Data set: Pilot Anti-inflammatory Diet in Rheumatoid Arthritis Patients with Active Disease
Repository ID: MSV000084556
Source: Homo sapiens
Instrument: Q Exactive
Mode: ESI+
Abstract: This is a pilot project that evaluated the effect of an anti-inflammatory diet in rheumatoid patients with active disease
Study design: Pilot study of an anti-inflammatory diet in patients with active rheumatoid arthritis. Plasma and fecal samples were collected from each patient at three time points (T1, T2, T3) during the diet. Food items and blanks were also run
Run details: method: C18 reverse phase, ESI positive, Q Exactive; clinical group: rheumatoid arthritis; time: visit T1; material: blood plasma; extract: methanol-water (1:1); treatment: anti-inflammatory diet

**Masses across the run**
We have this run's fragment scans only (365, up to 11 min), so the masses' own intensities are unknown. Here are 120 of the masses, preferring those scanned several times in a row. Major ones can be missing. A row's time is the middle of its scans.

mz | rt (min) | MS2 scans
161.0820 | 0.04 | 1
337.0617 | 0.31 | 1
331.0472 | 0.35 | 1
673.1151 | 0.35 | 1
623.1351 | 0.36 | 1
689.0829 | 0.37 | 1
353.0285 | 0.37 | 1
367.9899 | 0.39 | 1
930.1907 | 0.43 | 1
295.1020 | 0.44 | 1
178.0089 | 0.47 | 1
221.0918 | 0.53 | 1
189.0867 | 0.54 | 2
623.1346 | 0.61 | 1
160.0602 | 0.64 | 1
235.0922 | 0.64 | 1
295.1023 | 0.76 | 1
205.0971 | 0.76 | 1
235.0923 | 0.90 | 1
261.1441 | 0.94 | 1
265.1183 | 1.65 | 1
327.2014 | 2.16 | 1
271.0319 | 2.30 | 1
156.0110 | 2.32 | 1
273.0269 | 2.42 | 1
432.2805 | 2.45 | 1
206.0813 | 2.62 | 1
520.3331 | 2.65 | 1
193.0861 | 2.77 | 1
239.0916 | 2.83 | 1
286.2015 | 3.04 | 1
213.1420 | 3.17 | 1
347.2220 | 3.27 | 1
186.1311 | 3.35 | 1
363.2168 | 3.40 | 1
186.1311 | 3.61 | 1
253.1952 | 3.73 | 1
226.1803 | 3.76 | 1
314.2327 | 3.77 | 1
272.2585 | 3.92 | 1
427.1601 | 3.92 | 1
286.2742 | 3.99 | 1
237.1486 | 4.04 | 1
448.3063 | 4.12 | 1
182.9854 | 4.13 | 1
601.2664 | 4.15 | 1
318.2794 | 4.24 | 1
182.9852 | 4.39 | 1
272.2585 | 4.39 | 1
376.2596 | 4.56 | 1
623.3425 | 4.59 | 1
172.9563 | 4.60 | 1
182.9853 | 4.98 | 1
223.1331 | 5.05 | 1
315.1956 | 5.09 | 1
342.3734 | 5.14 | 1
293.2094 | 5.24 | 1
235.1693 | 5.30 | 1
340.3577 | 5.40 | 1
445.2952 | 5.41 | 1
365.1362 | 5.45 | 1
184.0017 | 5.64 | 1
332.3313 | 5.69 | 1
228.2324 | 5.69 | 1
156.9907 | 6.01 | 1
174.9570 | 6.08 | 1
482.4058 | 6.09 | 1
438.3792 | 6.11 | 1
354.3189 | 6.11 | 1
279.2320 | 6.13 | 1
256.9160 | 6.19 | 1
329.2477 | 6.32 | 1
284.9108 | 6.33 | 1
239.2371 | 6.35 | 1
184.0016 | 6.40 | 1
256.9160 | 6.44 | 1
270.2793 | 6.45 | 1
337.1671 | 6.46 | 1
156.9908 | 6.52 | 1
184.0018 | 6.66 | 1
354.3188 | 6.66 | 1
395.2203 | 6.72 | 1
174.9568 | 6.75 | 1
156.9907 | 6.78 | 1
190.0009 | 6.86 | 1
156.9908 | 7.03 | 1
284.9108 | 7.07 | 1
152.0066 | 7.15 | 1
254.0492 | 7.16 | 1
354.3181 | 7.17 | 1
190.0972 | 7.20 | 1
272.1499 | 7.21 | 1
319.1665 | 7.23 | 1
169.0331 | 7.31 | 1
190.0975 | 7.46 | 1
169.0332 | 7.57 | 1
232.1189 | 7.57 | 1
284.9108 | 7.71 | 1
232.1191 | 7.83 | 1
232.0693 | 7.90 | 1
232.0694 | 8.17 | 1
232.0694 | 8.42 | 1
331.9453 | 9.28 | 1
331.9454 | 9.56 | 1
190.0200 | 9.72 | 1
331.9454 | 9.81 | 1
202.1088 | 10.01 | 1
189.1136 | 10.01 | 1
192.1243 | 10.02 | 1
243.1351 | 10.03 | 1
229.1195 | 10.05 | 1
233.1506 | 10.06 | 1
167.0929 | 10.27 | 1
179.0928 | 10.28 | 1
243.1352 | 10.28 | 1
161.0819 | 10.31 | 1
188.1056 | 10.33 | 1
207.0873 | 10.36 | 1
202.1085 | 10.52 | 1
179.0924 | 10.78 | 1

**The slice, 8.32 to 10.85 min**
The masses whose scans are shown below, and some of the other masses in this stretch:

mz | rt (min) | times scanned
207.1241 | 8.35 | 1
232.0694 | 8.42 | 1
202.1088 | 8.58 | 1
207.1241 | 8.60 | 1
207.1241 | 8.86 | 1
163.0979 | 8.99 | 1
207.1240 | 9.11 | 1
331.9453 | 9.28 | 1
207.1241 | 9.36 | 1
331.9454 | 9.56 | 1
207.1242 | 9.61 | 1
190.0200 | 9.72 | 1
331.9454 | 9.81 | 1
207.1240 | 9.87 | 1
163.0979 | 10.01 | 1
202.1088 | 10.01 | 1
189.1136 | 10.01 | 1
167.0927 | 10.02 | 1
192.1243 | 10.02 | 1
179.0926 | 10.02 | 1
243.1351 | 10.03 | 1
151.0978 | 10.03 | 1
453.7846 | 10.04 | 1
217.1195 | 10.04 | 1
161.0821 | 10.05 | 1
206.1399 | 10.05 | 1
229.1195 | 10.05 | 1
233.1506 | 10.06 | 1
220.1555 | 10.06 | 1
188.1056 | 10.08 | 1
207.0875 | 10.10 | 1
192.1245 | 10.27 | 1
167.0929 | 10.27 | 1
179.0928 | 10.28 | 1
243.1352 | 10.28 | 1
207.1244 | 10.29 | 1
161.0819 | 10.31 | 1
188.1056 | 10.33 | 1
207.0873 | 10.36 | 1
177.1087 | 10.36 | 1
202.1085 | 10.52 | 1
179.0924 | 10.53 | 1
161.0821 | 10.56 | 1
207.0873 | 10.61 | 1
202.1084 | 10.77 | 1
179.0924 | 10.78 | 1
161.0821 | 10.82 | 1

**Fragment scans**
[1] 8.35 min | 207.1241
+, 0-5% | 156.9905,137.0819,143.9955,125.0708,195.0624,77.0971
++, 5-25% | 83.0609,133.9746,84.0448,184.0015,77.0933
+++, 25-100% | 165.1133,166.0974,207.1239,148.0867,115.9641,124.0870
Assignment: Composition C10H15N4O+; not identified further.
Peak formulas, by exact mass: m/z 207.1239 C10H15N4O+ (precursor); m/z 166.0974 C8H12N3O+ (loss of C2H3N); m/z 165.1133 C8H13N4+ (loss of C2H2O); m/z 148.0867 C8H10N3+ (loss of C2H5NO); m/z 124.0870 C6H10N3+ (loss of C4H5NO); m/z 84.0448 C4H6NO+ (loss of C6H9N3); m/z 83.0609 C4H7N2+ (loss of C6H8N2O)

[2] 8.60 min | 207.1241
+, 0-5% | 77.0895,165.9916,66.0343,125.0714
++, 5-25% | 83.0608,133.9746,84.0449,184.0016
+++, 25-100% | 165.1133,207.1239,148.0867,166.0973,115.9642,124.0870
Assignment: Composition C10H15N4O+; not identified further.
Peak formulas, by exact mass: m/z 207.1239 C10H15N4O+ (precursor); m/z 166.0973 C8H12N3O+ (loss of C2H3N); m/z 165.1133 C8H13N4+ (loss of C2H2O); m/z 148.0867 C8H10N3+ (loss of C2H5NO); m/z 124.0870 C6H10N3+ (loss of C4H5NO); m/z 84.0449 C4H6NO+ (loss of C6H9N3); m/z 83.0608 C4H7N2+ (loss of C6H8N2O)

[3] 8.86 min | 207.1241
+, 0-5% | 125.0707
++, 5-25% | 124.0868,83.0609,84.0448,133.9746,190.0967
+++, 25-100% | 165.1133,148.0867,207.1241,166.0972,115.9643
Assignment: Composition C10H15N4O+; not identified further.
Peak formulas, by exact mass: m/z 207.1241 C10H15N4O+ (precursor); m/z 190.0967 C10H12N3O+ (loss of NH3); m/z 166.0972 C8H12N3O+ (loss of C2H3N); m/z 165.1133 C8H13N4+ (loss of C2H2O); m/z 148.0867 C8H10N3+ (loss of C2H5NO); m/z 125.0707 C6H9N2O+ (loss of C4H6N2); m/z 124.0868 C6H10N3+ (loss of C4H5NO); m/z 84.0448 C4H6NO+ (loss of C6H9N3); m/z 83.0609 C4H7N2+ (loss of C6H8N2O)

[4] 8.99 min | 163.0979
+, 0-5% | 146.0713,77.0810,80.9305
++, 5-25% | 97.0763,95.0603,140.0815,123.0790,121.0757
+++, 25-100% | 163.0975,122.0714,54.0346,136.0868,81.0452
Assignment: Composition C8H11N4+; not identified further.
Peak formulas, by exact mass: m/z 163.0975 C8H11N4+ (precursor); m/z 146.0713 C8H8N3+ (loss of NH3); m/z 136.0868 C7H10N3+ (loss of HCN); m/z 122.0714 C6H8N3+ (loss of C2H3N); m/z 121.0757 C7H9N2+ (loss of CH2N2); m/z 97.0763 C5H9N2+ (loss of C3H2N2); m/z 95.0603 C5H7N2+ (loss of C3H4N2); m/z 81.0452 C4H5N2+ (loss of C4H6N2); m/z 54.0346 C3H4N+ (loss of C5H7N3)

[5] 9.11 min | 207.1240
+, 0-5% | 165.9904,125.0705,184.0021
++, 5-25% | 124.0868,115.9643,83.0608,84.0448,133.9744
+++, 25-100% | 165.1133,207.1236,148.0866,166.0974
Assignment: Composition C10H15N4O+; not identified further.
Peak formulas, by exact mass: m/z 207.1236 C10H15N4O+ (precursor); m/z 166.0974 C8H12N3O+ (loss of C2H3N); m/z 165.1133 C8H13N4+ (loss of C2H2O); m/z 148.0866 C8H10N3+ (loss of C2H5NO); m/z 124.0868 C6H10N3+ (loss of C4H5NO); m/z 84.0448 C4H6NO+ (loss of C6H9N3); m/z 83.0608 C4H7N2+ (loss of C6H8N2O)

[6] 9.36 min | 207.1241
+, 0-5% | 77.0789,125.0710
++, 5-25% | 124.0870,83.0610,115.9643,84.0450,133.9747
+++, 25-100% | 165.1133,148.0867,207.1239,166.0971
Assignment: Composition C10H15N4O+; not identified further.
Peak formulas, by exact mass: m/z 207.1239 C10H15N4O+ (precursor); m/z 166.0971 C8H12N3O+ (loss of C2H3N); m/z 165.1133 C8H13N4+ (loss of C2H2O); m/z 148.0867 C8H10N3+ (loss of C2H5NO); m/z 124.0870 C6H10N3+ (loss of C4H5NO); m/z 84.0450 C4H6NO+ (loss of C6H9N3); m/z 83.0610 C4H7N2+ (loss of C6H8N2O)

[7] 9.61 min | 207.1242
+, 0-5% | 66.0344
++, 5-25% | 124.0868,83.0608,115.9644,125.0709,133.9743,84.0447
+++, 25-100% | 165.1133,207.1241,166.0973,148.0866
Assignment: Composition C10H15N4O+; not identified further.
Peak formulas, by exact mass: m/z 207.1241 C10H15N4O+ (precursor); m/z 166.0973 C8H12N3O+ (loss of C2H3N); m/z 165.1133 C8H13N4+ (loss of C2H2O); m/z 148.0866 C8H10N3+ (loss of C2H5NO); m/z 125.0709 C6H9N2O+ (loss of C4H6N2); m/z 124.0868 C6H10N3+ (loss of C4H5NO); m/z 84.0447 C4H6NO+ (loss of C6H9N3); m/z 83.0608 C4H7N2+ (loss of C6H8N2O); m/z 66.0344 C4H4N+ (loss of C6H11N3O)

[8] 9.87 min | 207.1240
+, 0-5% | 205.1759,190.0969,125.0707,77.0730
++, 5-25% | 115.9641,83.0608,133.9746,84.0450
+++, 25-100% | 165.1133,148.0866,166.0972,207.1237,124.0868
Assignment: Composition C10H15N4O+; not identified further.
Peak formulas, by exact mass: m/z 207.1237 C10H15N4O+ (precursor); m/z 190.0969 C10H12N3O+ (loss of NH3); m/z 166.0972 C8H12N3O+ (loss of C2H3N); m/z 165.1133 C8H13N4+ (loss of C2H2O); m/z 148.0866 C8H10N3+ (loss of C2H5NO); m/z 125.0707 C6H9N2O+ (loss of C4H6N2); m/z 124.0868 C6H10N3+ (loss of C4H5NO); m/z 84.0450 C4H6NO+ (loss of C6H9N3); m/z 83.0608 C4H7N2+ (loss of C6H8N2O)

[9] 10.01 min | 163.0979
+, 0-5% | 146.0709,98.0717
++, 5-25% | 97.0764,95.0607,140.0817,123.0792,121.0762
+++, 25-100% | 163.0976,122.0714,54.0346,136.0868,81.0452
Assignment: Composition C8H11N4+; not identified further.
Peak formulas, by exact mass: m/z 163.0976 C8H11N4+ (precursor); m/z 146.0709 C8H8N3+ (loss of NH3); m/z 136.0868 C7H10N3+ (loss of HCN); m/z 122.0714 C6H8N3+ (loss of C2H3N); m/z 121.0762 C7H9N2+ (loss of CH2N2); m/z 97.0764 C5H9N2+ (loss of C3H2N2); m/z 95.0607 C5H7N2+ (loss of C3H4N2); m/z 81.0452 C4H5N2+ (loss of C4H6N2); m/z 54.0346 C3H4N+ (loss of C5H7N3)

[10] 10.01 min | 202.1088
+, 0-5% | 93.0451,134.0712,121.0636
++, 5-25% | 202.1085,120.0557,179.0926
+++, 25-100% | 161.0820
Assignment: Composition C10H12N5+; not identified further.
Peak formulas, by exact mass: m/z 202.1085 C10H12N5+ (precursor); m/z 161.0820 C8H9N4+ (loss of C2H3N); m/z 120.0557 C6H6N3+ (loss of C4H6N2); m/z 93.0451 C5H5N2+ (loss of C5H7N3)

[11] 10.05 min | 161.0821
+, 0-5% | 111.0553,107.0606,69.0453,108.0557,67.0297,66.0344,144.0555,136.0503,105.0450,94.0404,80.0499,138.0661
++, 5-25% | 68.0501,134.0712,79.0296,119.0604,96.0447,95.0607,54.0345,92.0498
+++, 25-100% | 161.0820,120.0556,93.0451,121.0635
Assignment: Composition C8H9N4+; not identified further.
Peak formulas, by exact mass: m/z 161.0820 C8H9N4+ (precursor); m/z 144.0555 C8H6N3+ (loss of NH3); m/z 134.0712 C7H8N3+ (loss of HCN); m/z 121.0635 C6H7N3+•; m/z 120.0556 C6H6N3+ (loss of C2H3N); m/z 119.0604 C7H7N2+ (loss of CH2N2); m/z 108.0557 C5H6N3+ (loss of C3H3N); m/z 107.0606 C6H7N2+ (loss of C2H2N2); m/z 95.0607 C5H7N2+ (loss of C3H2N2); m/z 93.0451 C5H5N2+ (loss of C3H4N2); m/z 92.0498 C6H6N+ (loss of C2H3N3); m/z 79.0296 C4H3N2+ (loss of C4H6N2); m/z 69.0453 C3H5N2+ (loss of C5H4N2); m/z 68.0501 C4H6N+ (loss of C4H3N3); m/z 67.0297 C3H3N2+ (loss of C5H6N2); m/z 66.0344 C4H4N+ (loss of C4H5N3); m/z 54.0345 C3H4N+ (loss of C5H5N3)

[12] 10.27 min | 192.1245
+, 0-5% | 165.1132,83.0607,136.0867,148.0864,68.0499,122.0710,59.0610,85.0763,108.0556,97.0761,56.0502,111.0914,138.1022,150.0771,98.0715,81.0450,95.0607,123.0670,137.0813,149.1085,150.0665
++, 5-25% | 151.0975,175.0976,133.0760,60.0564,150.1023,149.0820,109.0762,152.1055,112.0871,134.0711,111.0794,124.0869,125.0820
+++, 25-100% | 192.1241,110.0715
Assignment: Composition C9H14N5+; not identified further.
Peak formulas, by exact mass: m/z 192.1241 C9H14N5+ (precursor); m/z 175.0976 C9H11N4+ (loss of NH3); m/z 165.1132 C8H13N4+ (loss of HCN); m/z 152.1055 C7H12N4+•; m/z 151.0975 C7H11N4+ (loss of C2H3N); m/z 150.1023 C8H12N3+ (loss of CH2N2); m/z 150.0771 C6H8N5+ (loss of C3H6); m/z 149.0820 C7H9N4+ (loss of C2H5N); m/z 148.0864 C8H10N3+ (loss of CH4N2); m/z 138.1022 C7H12N3+ (loss of C2H2N2); m/z 137.0813 C6H9N4+ (loss of C3H5N); m/z 136.0867 C7H10N3+ (loss of C2H4N2); m/z 134.0711 C7H8N3+ (loss of C2H6N2); m/z 133.0760 C8H9N2+ (loss of CH5N3); m/z 125.0820 C5H9N4+ (loss of C4H5N); m/z 124.0869 C6H10N3+ (loss of C3H4N2); m/z 123.0670 C5H7N4+ (loss of C4H7N); m/z 122.0710 C6H8N3+ (loss of C3H6N2); m/z 112.0871 C5H10N3+ (loss of C4H4N2); m/z 111.0914 C6H11N2+ (loss of C3H3N3); m/z 110.0715 C5H8N3+ (loss of C4H6N2); m/z 109.0762 C6H9N2+ (loss of C3H5N3); m/z 108.0556 C5H6N3+ (loss of C4H8N2); m/z 98.0715 C4H8N3+ (loss of C5H6N2); m/z 97.0761 C5H9N2+ (loss of C4H5N3); m/z 95.0607 C5H7N2+ (loss of C4H7N3); m/z 85.0763 C4H9N2+ (loss of C5H5N3); m/z 83.0607 C4H7N2+ (loss of C5H7N3); m/z 81.0450 C4H5N2+ (loss of C5H9N3); m/z 68.0499 C4H6N+ (loss of C5H8N4); m/z 59.0610 C2H7N2+ (loss of C7H7N3); m/z 56.0502 C3H6N+ (loss of C6H8N4)

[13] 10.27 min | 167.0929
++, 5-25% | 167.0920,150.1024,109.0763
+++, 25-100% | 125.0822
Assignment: Likely formula C7H10N4O ([M+H]+, ion C7H11N4O+). Likely class: Organonitrogen compounds.
Ranked candidates for C7H10N4O [M+H]+: 0.06 CC(=O)Nc1nc(C)nc(C)n1 (in silico); 0.05 CC(=O)Nc1nnc(C)c(C)n1 (in silico); 0.04 N-[6-(methylamino)pyrimidin-4-yl]acetamide, CNc1cc(NC(C)=O)ncn1; 0.85 not listed
Peak formulas, by exact mass: m/z 167.0920 C7H11N4O+ (precursor); m/z 125.0822 C5H9N4+ (loss of C2H2O); m/z 109.0763 C6H9N2+ (loss of CH2N2O)

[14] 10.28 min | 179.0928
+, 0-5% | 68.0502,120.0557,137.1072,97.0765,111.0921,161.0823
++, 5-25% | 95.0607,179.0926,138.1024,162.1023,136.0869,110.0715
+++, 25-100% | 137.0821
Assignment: Composition C8H11N4O+; not identified further.
Peak formulas, by exact mass: m/z 179.0926 C8H11N4O+ (precursor); m/z 137.0821 C6H9N4+ (loss of C2H2O); m/z 136.0869 C7H10N3+ (loss of HNCO); m/z 120.0557 C6H6N3+ (loss of C2H5NO); m/z 110.0715 C5H8N3+ (loss of C3H3NO); m/z 97.0765 C5H9N2+ (loss of C3H2N2O); m/z 95.0607 C5H7N2+ (loss of C3H4N2O); m/z 68.0502 C4H6N+ (loss of C4H5N3O)

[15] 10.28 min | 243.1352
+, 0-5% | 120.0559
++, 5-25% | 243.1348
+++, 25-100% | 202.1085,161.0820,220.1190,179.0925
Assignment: Composition C12H15N6+; not identified further. This ion alone may not settle the call.
Peak formulas, by exact mass: m/z 243.1348 C12H15N6+ (precursor); m/z 202.1085 C10H12N5+ (loss of C2H3N); m/z 161.0820 C8H9N4+ (loss of C4H6N2)

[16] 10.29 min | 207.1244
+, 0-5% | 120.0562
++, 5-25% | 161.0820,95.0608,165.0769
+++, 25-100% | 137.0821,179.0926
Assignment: Formula C10H11N3O ([M+NH4]+), rings plus double bonds: 7. No structure assigned.
Peak formulas, by exact mass: m/z 179.0926 C8H11N4O+ (loss of C2H4); m/z 165.0769 C7H9N4O+ (loss of C3H6); m/z 161.0820 C8H9N4+ (loss of C2H6O); m/z 137.0821 C6H9N4+ (loss of C4H6O); m/z 95.0608 C5H7N2+ (loss of C5H8N2O)

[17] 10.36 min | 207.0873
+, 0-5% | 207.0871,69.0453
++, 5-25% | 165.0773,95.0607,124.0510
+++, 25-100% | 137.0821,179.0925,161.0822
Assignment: Composition C9H11N4O2+; not identified further.
Peak formulas, by exact mass: m/z 207.0871 C9H11N4O2+ (precursor); m/z 179.0925 C8H11N4O+ (loss of CO); m/z 165.0773 C7H9N4O+ (loss of C2H2O); m/z 161.0822 C8H9N4+ (loss of CH2O2); m/z 137.0821 C6H9N4+ (loss of C3H2O2); m/z 124.0510 C5H6N3O+ (loss of C4H5NO); m/z 95.0607 C5H7N2+ (loss of C4H4N2O2)

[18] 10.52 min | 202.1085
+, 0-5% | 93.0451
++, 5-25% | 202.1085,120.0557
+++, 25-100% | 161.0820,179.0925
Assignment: Composition C10H12N5+; not identified further.
Peak formulas, by exact mass: m/z 202.1085 C10H12N5+ (precursor); m/z 161.0820 C8H9N4+ (loss of C2H3N); m/z 120.0557 C6H6N3+ (loss of C4H6N2)

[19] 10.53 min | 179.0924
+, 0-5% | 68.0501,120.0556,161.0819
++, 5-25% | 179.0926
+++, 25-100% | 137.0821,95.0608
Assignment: Likely formula C8H10N4O ([M+H]+, ion C8H11N4O+).
Peak formulas, by exact mass: m/z 179.0926 C8H11N4O+ (precursor); m/z 137.0821 C6H9N4+ (loss of C2H2O); m/z 95.0608 C5H7N2+ (loss of C3H4N2O); m/z 68.0501 C4H6N+ (loss of C4H5N3O)

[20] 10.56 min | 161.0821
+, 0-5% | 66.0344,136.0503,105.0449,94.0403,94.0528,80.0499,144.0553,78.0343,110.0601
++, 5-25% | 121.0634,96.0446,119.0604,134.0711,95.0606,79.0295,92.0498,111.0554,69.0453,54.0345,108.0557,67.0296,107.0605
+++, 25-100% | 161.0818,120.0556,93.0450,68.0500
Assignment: Composition C8H9N4+; not identified further.
Peak formulas, by exact mass: m/z 161.0818 C8H9N4+ (precursor); m/z 134.0711 C7H8N3+ (loss of HCN); m/z 121.0634 C6H7N3+•; m/z 120.0556 C6H6N3+ (loss of C2H3N); m/z 119.0604 C7H7N2+ (loss of CH2N2); m/z 108.0557 C5H6N3+ (loss of C3H3N); m/z 107.0605 C6H7N2+ (loss of C2H2N2); m/z 105.0449 C6H5N2+ (loss of C2H4N2); m/z 95.0606 C5H7N2+ (loss of C3H2N2); m/z 94.0403 C4H4N3+ (loss of C4H5N); m/z 93.0450 C5H5N2+ (loss of C3H4N2); m/z 92.0498 C6H6N+ (loss of C2H3N3); m/z 80.0499 C5H6N+ (loss of C3H3N3); m/z 79.0295 C4H3N2+ (loss of C4H6N2); m/z 69.0453 C3H5N2+ (loss of C5H4N2); m/z 68.0500 C4H6N+ (loss of C4H3N3); m/z 67.0296 C3H3N2+ (loss of C5H6N2); m/z 66.0344 C4H4N+ (loss of C4H5N3); m/z 54.0345 C3H4N+ (loss of C5H5N3)

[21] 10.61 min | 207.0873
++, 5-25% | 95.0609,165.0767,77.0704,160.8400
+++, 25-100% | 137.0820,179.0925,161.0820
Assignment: Composition C9H11N4O2+; not identified further.
Peak formulas, by exact mass: m/z 179.0925 C8H11N4O+ (loss of CO); m/z 165.0767 C7H9N4O+ (loss of C2H2O); m/z 161.0820 C8H9N4+ (loss of CH2O2); m/z 137.0820 C6H9N4+ (loss of C3H2O2); m/z 95.0609 C5H7N2+ (loss of C4H4N2O2)

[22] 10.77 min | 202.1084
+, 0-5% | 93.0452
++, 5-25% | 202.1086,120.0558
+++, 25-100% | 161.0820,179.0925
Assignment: Composition C10H12N5+; not identified further.
Peak formulas, by exact mass: m/z 202.1086 C10H12N5+ (precursor); m/z 161.0820 C8H9N4+ (loss of C2H3N); m/z 120.0558 C6H6N3+ (loss of C4H6N2)

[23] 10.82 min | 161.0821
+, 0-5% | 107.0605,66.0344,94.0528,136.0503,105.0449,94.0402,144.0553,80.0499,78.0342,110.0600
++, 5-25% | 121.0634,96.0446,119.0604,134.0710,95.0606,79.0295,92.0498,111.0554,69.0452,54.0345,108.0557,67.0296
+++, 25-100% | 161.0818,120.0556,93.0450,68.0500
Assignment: Composition C8H9N4+; not identified further.
Peak formulas, by exact mass: m/z 161.0818 C8H9N4+ (precursor); m/z 144.0553 C8H6N3+ (loss of NH3); m/z 134.0710 C7H8N3+ (loss of HCN); m/z 121.0634 C6H7N3+•; m/z 120.0556 C6H6N3+ (loss of C2H3N); m/z 119.0604 C7H7N2+ (loss of CH2N2); m/z 108.0557 C5H6N3+ (loss of C3H3N); m/z 107.0605 C6H7N2+ (loss of C2H2N2); m/z 105.0449 C6H5N2+ (loss of C2H4N2); m/z 95.0606 C5H7N2+ (loss of C3H2N2); m/z 94.0402 C4H4N3+ (loss of C4H5N); m/z 93.0450 C5H5N2+ (loss of C3H4N2); m/z 92.0498 C6H6N+ (loss of C2H3N3); m/z 79.0295 C4H3N2+ (loss of C4H6N2); m/z 69.0452 C3H5N2+ (loss of C5H4N2); m/z 68.0500 C4H6N+ (loss of C4H3N3); m/z 67.0296 C3H3N2+ (loss of C5H6N2); m/z 66.0344 C4H4N+ (loss of C4H5N3); m/z 54.0345 C3H4N+ (loss of C5H5N3)

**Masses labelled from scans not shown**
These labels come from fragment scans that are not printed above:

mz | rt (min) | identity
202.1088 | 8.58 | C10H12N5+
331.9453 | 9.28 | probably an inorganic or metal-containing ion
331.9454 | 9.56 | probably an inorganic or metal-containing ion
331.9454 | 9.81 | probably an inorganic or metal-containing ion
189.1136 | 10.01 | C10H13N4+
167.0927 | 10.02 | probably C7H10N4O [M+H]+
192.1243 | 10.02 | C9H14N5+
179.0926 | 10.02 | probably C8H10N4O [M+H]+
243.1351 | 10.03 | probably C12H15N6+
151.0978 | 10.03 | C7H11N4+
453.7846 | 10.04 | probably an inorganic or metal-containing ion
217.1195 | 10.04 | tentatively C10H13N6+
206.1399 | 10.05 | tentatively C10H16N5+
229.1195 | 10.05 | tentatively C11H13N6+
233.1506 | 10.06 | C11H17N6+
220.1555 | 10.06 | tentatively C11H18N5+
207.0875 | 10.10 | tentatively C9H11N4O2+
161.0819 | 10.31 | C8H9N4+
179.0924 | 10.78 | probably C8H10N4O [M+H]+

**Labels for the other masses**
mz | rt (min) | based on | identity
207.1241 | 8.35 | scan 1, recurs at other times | C10H15N4O+ (perhaps background, or a peak's tail)
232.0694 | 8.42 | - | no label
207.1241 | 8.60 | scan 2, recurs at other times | C10H15N4O+ (perhaps background, or a peak's tail)
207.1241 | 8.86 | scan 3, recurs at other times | C10H15N4O+ (perhaps background, or a peak's tail)
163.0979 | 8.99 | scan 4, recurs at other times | C8H11N4+ (perhaps background, or a peak's tail)
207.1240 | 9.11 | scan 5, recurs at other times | C10H15N4O+ (perhaps background, or a peak's tail)
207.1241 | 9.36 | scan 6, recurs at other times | C10H15N4O+ (perhaps background, or a peak's tail)
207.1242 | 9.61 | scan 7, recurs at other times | C10H15N4O+ (perhaps background, or a peak's tail)
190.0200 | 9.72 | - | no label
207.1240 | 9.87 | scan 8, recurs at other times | C10H15N4O+ (perhaps background, or a peak's tail)
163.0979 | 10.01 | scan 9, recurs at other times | C8H11N4+ (perhaps background, or a peak's tail)
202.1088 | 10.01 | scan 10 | C10H12N5+
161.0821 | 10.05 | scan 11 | C8H9N4+
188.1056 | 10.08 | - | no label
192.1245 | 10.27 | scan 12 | C9H14N5+
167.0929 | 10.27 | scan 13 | probably C7H10N4O [M+H]+
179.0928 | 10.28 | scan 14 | C8H11N4O+
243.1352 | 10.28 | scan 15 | probably C12H15N6+
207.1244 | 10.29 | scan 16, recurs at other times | probably C10H11N3O [M+NH4]+ (perhaps background, or a peak's tail)
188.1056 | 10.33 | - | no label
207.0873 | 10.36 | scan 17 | C9H11N4O2+
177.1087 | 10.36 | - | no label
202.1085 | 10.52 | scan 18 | C10H12N5+
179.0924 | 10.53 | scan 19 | probably C8H10N4O [M+H]+
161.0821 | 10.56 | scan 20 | C8H9N4+
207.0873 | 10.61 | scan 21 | C9H11N4O2+
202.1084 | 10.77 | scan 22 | C10H12N5+
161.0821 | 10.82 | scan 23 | C8H9N4+